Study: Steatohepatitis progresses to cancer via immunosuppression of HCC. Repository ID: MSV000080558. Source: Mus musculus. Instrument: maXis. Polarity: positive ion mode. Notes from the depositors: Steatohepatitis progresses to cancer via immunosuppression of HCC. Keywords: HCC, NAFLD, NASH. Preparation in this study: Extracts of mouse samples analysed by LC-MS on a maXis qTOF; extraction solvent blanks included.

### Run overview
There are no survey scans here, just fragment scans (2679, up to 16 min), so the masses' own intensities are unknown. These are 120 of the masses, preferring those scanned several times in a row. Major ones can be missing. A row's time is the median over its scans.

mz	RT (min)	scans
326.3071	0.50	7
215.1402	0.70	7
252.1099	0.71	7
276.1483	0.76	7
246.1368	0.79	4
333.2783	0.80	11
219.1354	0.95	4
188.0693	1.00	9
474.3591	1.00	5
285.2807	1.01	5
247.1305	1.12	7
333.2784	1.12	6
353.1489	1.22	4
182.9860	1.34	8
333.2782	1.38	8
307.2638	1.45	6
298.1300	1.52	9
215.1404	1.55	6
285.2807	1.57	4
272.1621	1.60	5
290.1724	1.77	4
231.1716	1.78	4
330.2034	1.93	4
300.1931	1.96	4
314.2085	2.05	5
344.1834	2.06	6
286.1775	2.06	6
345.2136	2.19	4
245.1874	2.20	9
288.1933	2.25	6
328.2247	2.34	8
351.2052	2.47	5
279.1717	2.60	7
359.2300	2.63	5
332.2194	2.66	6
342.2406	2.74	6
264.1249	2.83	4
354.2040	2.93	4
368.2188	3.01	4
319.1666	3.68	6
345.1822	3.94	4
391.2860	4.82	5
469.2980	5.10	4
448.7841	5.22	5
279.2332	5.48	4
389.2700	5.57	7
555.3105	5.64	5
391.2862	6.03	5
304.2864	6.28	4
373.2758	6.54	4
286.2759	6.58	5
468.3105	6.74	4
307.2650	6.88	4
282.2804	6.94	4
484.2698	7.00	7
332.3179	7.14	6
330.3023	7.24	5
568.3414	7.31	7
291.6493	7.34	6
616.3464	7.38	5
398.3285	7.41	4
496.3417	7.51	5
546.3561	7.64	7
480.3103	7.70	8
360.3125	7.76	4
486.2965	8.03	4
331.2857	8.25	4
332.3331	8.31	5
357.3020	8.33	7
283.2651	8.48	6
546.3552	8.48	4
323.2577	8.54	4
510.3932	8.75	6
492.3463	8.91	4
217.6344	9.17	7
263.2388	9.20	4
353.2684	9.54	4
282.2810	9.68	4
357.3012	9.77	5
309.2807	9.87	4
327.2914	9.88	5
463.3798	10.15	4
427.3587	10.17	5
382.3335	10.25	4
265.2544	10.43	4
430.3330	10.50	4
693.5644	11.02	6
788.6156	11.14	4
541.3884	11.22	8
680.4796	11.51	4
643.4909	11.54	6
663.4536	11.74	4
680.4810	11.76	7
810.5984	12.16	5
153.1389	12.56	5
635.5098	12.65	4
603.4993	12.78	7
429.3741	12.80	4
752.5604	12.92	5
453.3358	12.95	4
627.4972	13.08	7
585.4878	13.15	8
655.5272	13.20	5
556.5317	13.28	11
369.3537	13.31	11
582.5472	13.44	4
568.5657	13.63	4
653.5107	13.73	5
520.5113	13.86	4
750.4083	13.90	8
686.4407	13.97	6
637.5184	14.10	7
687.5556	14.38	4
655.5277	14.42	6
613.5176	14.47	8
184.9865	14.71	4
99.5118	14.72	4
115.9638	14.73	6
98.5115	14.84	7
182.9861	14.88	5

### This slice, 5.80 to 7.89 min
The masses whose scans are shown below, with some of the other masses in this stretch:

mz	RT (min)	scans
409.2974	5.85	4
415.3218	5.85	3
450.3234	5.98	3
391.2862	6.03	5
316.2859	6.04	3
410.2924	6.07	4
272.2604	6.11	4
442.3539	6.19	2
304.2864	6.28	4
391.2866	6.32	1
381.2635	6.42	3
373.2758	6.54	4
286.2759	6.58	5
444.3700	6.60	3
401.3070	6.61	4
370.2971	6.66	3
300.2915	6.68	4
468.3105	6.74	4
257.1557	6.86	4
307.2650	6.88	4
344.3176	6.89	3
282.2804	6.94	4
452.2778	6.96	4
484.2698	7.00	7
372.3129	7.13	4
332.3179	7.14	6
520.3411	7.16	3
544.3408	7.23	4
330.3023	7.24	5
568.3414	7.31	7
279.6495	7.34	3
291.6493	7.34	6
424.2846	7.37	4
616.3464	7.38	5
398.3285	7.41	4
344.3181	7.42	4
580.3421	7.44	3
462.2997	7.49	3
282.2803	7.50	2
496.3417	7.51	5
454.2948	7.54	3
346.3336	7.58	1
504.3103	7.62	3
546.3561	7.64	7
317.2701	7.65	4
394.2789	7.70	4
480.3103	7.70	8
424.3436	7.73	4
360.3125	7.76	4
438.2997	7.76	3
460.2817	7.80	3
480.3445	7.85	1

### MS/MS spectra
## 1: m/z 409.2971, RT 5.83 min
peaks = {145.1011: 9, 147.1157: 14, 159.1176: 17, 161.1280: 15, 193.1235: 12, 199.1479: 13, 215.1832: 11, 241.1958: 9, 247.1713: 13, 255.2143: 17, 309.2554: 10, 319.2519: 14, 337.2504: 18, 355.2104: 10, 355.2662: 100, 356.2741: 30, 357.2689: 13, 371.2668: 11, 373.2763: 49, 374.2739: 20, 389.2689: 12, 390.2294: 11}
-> Composition C24H41O5+; not identified further. Class: Steroids and steroid derivatives.
Chance of each structure for C24H40O5 [M+H]+:
- Muricholic acid, CC(CCC(=O)O)C1CCC2C3C(O)C(O)C4CC(O)CCC4(C)C3CCC12C 7%
- 1,3,12-Trihydroxycholan-24-oic acid, CC(CCC(=O)O)C1CCC2C3CCC4CC(O)CC(O)C4(C)C3CC(O)C12C 4%
- something else 89%
Annotated peaks:
- 145.1011: C11H13+
- 159.1176: C12H15+
- 193.1235: C12H17O2+
- 199.1479: C15H19+
- 247.1713: C16H23O2+
- 355.2662: C24H35O2+
- 356.2741: C24H36O2+•
- 373.2763: C24H37O3+

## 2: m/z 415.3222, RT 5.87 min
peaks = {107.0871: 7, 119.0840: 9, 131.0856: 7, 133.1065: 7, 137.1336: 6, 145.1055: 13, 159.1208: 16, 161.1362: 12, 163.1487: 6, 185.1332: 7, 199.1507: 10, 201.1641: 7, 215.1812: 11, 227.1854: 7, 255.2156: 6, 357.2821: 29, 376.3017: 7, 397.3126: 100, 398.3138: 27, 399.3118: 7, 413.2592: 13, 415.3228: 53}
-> Composition C27H43O3+; not identified further. Class: Steroids and steroid derivatives.
Annotated peaks:
- 131.0856: C10H11+
- 137.1336: C10H17+
- 163.1487: C12H19+
- 185.1332: C14H17+
- 201.1641: C15H21+
- 215.1812: C16H23+
- 357.2821: C24H37O2+
- 397.3126: C27H41O2+
- 415.3228: C27H43O3+ precursor

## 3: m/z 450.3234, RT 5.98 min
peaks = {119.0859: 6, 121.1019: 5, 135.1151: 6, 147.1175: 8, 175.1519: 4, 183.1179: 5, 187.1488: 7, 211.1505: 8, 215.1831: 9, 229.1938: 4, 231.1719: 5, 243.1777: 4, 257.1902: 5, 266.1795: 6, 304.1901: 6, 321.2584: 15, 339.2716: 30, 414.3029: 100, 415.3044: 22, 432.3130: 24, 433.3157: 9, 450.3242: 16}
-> C26H43NO5, [M+H]+: Glycoursodeoxycholic acid or an isomer (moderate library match). CC(CCC(=O)NCC(=O)O)C1CCC2C3C(O)CC4CC(O)CCC4(C)C3CCC12C. Class: Steroids and steroid derivatives.
Annotated peaks:
- 121.1019: C9H13+
- 147.1175: C11H15+
- 187.1488: C14H19+
- 229.1938: C17H25+
- 257.1902: C18H25O+
- 304.1901: C18H26NO3+
- 321.2584: C24H33+
- 339.2716: C24H35O+
- 414.3029: C26H40NO3+
- 432.3130: C26H42NO4+
- 450.3242: C26H44NO5+ precursor

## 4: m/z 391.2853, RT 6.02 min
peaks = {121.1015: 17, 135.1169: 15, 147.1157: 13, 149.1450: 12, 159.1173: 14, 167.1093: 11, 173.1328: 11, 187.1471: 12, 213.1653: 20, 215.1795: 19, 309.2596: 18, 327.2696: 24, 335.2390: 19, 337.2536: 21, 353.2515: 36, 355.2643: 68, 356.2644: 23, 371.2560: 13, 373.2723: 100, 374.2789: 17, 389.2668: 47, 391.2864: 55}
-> Composition C24H39O4+; not identified further. Class: Steroids and steroid derivatives.
Annotated peaks:
- 121.1015: C9H13+
- 135.1169: C10H15+
- 159.1173: C12H15+
- 173.1328: C13H17+
- 187.1471: C14H19+
- 213.1653: C16H21+
- 215.1795: C16H23+
- 309.2596: C23H33+
- 327.2696: C23H35O+
- 337.2536: C24H33O+
- 355.2643: C24H35O2+
- 373.2723: C24H37O3+
- 391.2864: C24H39O4+ precursor

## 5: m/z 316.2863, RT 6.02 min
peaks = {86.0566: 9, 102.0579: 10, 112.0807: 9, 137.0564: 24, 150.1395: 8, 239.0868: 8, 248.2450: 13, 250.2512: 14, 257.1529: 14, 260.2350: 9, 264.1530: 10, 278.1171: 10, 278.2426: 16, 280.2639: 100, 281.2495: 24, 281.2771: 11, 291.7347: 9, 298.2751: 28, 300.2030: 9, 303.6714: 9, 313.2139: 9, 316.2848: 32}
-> Composition C18H38NO3+; not identified further.
Annotated peaks:
- 280.2639: C18H34NO+
- 281.2495: C18H33O2+
- 298.2751: C18H36NO2+
- 316.2848: C18H38NO3+ precursor

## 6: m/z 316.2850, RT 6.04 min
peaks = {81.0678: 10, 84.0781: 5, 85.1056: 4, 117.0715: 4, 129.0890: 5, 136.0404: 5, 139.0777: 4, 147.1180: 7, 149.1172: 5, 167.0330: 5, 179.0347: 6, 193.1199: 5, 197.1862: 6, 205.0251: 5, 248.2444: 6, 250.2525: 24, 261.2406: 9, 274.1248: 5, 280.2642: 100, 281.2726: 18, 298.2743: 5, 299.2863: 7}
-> Composition C18H38NO3+; not identified further.
Chance of each structure:
- FA 18:1+1O, CCCCCCCCC1OC1CCCCCCCC(=O)O as [M+NH4]+ 26%
- CC1NC(CCCCCCCCCCC(O)CO)CCC1O as [M+H]+ 6%
- something else 68%
Annotated peaks:
- 147.1180: C11H15+
- 149.1172: C7H17O3+
- 250.2525: C17H32N+
- 280.2642: C18H34NO+
- 298.2743: C18H36NO2+

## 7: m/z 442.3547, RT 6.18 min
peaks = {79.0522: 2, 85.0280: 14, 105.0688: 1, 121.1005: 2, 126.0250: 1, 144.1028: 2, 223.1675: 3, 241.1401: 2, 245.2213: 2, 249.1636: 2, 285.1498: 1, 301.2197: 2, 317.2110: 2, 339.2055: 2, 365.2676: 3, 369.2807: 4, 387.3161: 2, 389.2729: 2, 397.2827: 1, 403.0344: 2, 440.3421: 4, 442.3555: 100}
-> Level 3: CAR 18:1;O | C25H47NO5 | [M+H]+. The places of the oxygens and of any double bond are not determined.
Annotated peaks:
- 85.0280: C4H5O2+
- 121.1005: C9H13+
- 144.1028: C7H14NO2+
- 365.2676: C22H37O4+
- 387.3161: C25H41NO2+•
- 442.3555: C25H48NO5+ precursor

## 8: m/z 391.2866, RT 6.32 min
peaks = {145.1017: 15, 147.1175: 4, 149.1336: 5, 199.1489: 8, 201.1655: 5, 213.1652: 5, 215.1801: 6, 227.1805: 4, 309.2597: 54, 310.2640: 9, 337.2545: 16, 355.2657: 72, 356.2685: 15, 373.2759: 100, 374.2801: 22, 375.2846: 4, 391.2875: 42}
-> Level 2: 12-Ketolithocholic acid | C24H38O4 | [M+H]+ | CC(CCC(=O)O)C1CCC2C3CCC4CC(O)CCC4(C)C3CC(=O)C12C. (Steroids and steroid derivatives).
Annotated peaks:
- 145.1017: C11H13+
- 149.1336: C11H17+
- 199.1489: C15H19+
- 201.1655: C15H21+
- 213.1652: C16H21+
- 215.1801: C16H23+
- 227.1805: C17H23+
- 309.2597: C23H33+
- 337.2545: C24H33O+
- 355.2657: C24H35O2+
- 373.2759: C24H37O3+
- 391.2875: C24H39O4+ precursor

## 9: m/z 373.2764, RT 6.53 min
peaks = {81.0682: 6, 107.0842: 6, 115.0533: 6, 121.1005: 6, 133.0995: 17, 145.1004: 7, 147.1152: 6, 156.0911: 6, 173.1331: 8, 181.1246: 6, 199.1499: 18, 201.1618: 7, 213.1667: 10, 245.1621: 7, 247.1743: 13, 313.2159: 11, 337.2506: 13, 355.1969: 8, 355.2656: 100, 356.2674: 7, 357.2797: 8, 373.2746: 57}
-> Composition C24H37O3+; not identified further. Class: Steroids and steroid derivatives.
Annotated peaks:
- 115.0533: C9H7+
- 121.1005: C9H13+
- 145.1004: C11H13+
- 173.1331: C13H17+
- 199.1499: C15H19+
- 313.2159: C21H29O2+
- 355.2656: C24H35O2+
- 373.2746: C24H37O3+ precursor

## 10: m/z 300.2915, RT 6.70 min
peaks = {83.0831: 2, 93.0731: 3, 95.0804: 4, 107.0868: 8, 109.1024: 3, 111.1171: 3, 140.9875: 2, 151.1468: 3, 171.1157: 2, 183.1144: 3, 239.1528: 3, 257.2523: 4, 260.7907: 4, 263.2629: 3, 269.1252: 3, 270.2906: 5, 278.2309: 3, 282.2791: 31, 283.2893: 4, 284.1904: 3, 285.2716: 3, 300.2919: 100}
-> Composition C18H38NO2+; not identified further.
Annotated peaks:
- 107.0868: C8H11+
- 109.1024: C8H13+
- 111.1171: C8H15+
- 282.2791: C18H36NO+
- 300.2919: C18H38NO2+ precursor

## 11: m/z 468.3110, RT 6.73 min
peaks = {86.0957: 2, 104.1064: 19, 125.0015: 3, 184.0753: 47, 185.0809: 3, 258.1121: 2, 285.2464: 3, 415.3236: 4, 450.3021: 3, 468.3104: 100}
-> Lipid: LPC 14:0 (C22H46NO7P, [M+H]+).
Annotated peaks:
- 86.0957: C5H12N+
- 104.1064: C5H14NO+
- 184.0753: C12H10NO+
- 258.1121: C8H21NO6P+
- 450.3021: C22H45NO6P+
- 468.3104: C22H47NO7P+ precursor

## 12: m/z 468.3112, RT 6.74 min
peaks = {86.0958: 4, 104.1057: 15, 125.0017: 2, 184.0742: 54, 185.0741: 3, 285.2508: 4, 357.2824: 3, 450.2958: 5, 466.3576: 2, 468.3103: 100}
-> Tentative: LPC 14:0 (C22H46NO7P, [M+H]+). (lysophosphatidylcholine).
Annotated peaks:
- 86.0958: C5H12N+
- 184.0742: C5H15NO4P+
- 450.2958: C22H45NO6P+
- 468.3103: C22H47NO7P+ precursor

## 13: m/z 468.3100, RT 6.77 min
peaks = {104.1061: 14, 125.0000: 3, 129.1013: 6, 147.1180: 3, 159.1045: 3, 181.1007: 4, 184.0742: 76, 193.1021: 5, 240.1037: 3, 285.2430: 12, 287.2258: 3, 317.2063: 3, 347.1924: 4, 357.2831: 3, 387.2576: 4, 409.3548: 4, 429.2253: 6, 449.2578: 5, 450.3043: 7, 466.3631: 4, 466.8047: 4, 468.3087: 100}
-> LPC 14:0, C22H46NO7P, [M+H]+; lysophosphatidylcholine by its class-specific fragments.
Annotated peaks:
- 104.1061: C5H14NO+
- 125.0000: C2H6O4P+
- 147.1180: C11H15+
- 181.1007: C14H13+
- 184.0742: C5H15NO4P+
- 193.1021: C15H13+
- 285.2430: C17H33O3+
- 468.3087: C22H47NO7P+ precursor

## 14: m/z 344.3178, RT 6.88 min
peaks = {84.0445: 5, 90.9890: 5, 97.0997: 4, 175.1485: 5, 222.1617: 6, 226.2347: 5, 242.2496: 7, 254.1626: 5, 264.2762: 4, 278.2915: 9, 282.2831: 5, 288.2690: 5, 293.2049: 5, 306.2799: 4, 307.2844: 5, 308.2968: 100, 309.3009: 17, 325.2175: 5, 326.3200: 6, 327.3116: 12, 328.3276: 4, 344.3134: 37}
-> Composition C20H42NO3+; not identified further.
Annotated peaks:
- 84.0445: C4H6NO+
- 175.1485: C13H19+
- 242.2496: C15H32NO+
- 308.2968: C20H38NO+
- 344.3134: C20H42NO3+ precursor

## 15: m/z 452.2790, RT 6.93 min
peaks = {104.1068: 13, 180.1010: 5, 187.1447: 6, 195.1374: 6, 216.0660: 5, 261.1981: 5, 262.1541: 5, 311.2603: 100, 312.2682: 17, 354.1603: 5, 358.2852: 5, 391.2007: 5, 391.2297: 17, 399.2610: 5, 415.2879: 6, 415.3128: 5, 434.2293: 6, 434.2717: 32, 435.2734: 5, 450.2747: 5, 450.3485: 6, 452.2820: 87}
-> Fragments are those of a lysophosphatidylethanolamine. Mass fits LPE 16:1, C21H42NO7P, as [M+H]+. The chain is known only by its carbons and double bonds.
Annotated peaks:
- 180.1010: C10H14NO2+
- 195.1374: C12H19O2+
- 311.2603: C19H35O3+
- 452.2820: C21H43NO7P+ precursor

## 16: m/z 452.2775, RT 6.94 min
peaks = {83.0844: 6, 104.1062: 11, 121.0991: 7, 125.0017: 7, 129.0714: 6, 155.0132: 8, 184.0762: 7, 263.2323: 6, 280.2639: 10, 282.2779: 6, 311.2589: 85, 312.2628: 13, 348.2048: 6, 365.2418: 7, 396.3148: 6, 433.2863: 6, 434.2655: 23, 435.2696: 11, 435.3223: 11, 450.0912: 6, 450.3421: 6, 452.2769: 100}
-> Composition C21H43NO7P+; not identified further. Class: Glycerophospholipids.
Annotated peaks:
- 104.1062: C5H14NO+
- 129.0714: C10H9+
- 184.0762: C12H10NO+
- 280.2639: C18H34NO+
- 282.2779: C18H36NO+
- 311.2589: C19H35O3+
- 434.2655: C21H41NO6P+
- 452.2769: C21H43NO7P+ precursor

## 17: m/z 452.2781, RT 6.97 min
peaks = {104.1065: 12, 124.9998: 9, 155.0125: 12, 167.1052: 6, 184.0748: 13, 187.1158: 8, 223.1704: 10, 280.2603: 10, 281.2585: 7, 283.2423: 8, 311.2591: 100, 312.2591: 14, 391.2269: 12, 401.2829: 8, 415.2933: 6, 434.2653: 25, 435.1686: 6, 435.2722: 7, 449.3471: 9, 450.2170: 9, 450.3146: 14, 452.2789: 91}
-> Composition C21H43NO7P+; not identified further. Class: Glycerophospholipids.
Annotated peaks:
- 104.1065: C5H14NO+
- 124.9998: C2H6O4P+
- 223.1704: C14H23O2+
- 311.2591: C19H35O3+
- 391.2269: C19H36O6P+
- 434.2653: C21H41NO6P+
- 452.2789: C21H43NO7P+ precursor

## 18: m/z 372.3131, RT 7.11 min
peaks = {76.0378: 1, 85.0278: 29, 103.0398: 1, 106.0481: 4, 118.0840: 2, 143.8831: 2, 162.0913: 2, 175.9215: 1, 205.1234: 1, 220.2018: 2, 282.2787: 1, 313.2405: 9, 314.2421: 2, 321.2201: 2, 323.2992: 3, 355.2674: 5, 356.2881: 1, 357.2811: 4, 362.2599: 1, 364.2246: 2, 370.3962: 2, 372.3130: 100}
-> Composition C21H42NO4+; not identified further. Class: Fatty Acyls.
Annotated peaks:
- 85.0278: C4H5O2+
- 103.0398: C4H7O3+
- 162.0913: C10H12NO+
- 282.2787: C18H36NO+
- 372.3130: C21H42NO4+ precursor

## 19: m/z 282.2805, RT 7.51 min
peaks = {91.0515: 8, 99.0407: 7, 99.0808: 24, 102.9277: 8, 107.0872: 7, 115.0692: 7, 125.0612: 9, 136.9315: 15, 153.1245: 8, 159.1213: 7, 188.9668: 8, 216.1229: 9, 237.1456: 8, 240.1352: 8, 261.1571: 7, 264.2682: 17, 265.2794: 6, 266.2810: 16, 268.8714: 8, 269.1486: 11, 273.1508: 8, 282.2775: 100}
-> Ion formula probably C18H36NO+. Possibly formed in the source.

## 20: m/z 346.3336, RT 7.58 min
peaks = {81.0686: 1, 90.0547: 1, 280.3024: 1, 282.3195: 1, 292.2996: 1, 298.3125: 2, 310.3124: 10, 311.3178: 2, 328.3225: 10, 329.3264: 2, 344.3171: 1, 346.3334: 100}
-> Ion C20H44NO3+, likely [M+H]+ of C20H43NO3; structure open.
Annotated peaks:
- 90.0547: C3H8NO2+
- 280.3024: C19H38N+
- 292.2996: C20H38N+
- 298.3125: C19H40NO+
- 310.3124: C20H40NO+
- 328.3225: C20H42NO2+
- 346.3334: C20H44NO3+ precursor

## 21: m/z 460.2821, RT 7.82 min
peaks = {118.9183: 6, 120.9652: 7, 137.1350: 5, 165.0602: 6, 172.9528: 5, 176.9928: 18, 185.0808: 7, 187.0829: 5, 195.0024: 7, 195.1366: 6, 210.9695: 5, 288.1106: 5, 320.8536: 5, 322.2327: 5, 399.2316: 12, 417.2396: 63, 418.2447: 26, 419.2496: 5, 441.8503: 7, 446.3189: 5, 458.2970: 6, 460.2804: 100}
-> Likely the lipid LPE O-16:1 (C21H44NO6P, [M+Na]+).
Annotated peaks:
- 176.9928: C3H7NaO5P+
- 195.0024: C3H9NaO6P+
- 195.1366: C10H20NaO2+
- 417.2396: C19H39NaO6P+
- 460.2804: C21H44NNaO6P+ precursor

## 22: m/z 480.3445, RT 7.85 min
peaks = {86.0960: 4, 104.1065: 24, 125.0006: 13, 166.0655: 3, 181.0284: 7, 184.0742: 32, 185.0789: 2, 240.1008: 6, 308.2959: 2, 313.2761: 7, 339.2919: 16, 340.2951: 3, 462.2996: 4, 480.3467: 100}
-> Ion C24H51NO6P+, likely [M+H]+ of C24H50NO6P; structure open. Class: Glycerophospholipids.
Annotated peaks:
- 86.0960: C5H12N+
- 104.1065: C5H14NO+
- 125.0006: C2H6O4P+
- 184.0742: C5H15NO4P+
- 308.2959: C20H38NO+
- 313.2761: C19H37O3+
- 339.2919: C21H39O3+
- 480.3467: C24H51NO6P+ precursor

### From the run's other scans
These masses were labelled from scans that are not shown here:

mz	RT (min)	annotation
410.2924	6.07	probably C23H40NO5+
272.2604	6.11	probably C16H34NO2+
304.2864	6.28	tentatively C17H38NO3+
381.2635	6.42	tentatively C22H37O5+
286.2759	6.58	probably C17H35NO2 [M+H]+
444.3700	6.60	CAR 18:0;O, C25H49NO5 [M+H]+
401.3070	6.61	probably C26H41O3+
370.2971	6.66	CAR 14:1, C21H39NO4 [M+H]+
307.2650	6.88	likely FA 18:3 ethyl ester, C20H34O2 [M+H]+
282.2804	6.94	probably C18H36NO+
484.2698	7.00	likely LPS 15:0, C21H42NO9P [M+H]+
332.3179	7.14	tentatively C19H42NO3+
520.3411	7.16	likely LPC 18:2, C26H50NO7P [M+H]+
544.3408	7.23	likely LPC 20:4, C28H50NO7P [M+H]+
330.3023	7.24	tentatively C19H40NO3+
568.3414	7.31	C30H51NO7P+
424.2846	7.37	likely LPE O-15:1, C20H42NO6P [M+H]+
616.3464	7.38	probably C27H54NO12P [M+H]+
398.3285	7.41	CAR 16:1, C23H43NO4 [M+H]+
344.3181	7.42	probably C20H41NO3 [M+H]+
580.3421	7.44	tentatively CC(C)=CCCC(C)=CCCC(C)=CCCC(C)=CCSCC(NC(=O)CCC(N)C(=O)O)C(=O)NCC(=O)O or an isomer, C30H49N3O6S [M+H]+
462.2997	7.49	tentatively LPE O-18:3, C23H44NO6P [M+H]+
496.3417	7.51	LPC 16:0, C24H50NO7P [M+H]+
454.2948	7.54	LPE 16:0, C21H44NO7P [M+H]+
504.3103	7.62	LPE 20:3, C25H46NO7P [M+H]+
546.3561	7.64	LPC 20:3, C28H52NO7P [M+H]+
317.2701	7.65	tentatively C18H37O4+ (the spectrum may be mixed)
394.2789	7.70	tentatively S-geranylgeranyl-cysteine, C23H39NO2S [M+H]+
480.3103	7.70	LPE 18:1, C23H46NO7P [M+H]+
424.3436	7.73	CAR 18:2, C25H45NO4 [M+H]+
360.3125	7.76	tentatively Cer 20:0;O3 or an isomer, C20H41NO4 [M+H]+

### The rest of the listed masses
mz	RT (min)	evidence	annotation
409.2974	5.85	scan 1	C24H41O5+
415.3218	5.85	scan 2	C27H43O3+
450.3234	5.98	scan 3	tentatively Glycoursodeoxycholic acid or an isomer, C26H43NO5 [M+H]+
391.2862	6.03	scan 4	C24H39O4+
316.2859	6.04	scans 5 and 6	C18H38NO3+
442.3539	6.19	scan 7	CAR 18:1;O, C25H47NO5 [M+H]+
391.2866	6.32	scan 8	putatively 12-Ketolithocholic acid, C24H38O4 [M+H]+
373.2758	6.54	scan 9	C24H37O3+
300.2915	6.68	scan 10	C18H38NO2+
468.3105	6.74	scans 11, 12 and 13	LPC 14:0, C22H46NO7P [M+H]+
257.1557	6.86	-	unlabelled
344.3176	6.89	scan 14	C20H42NO3+
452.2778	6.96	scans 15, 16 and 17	LPE 16:1, C21H42NO7P [M+H]+
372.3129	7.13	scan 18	C21H42NO4+
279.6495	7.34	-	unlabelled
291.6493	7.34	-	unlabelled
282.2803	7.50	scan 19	tentatively C18H36NO+
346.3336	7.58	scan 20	probably C20H43NO3 [M+H]+
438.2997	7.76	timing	probably [M+H]+ of the molecule that gives 460.2817 (likely LPE O-16:1)
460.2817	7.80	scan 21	likely LPE O-16:1, C21H44NO6P [M+Na]+
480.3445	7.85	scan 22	probably C24H50NO6P [M+H]+

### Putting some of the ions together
- At 7.80 min, 2 masses probably come from one molecule, likely LPE O-16:1 (C21H44NO6P): 460.2817 [M+Na]+ and 438.2997 [M+H]+.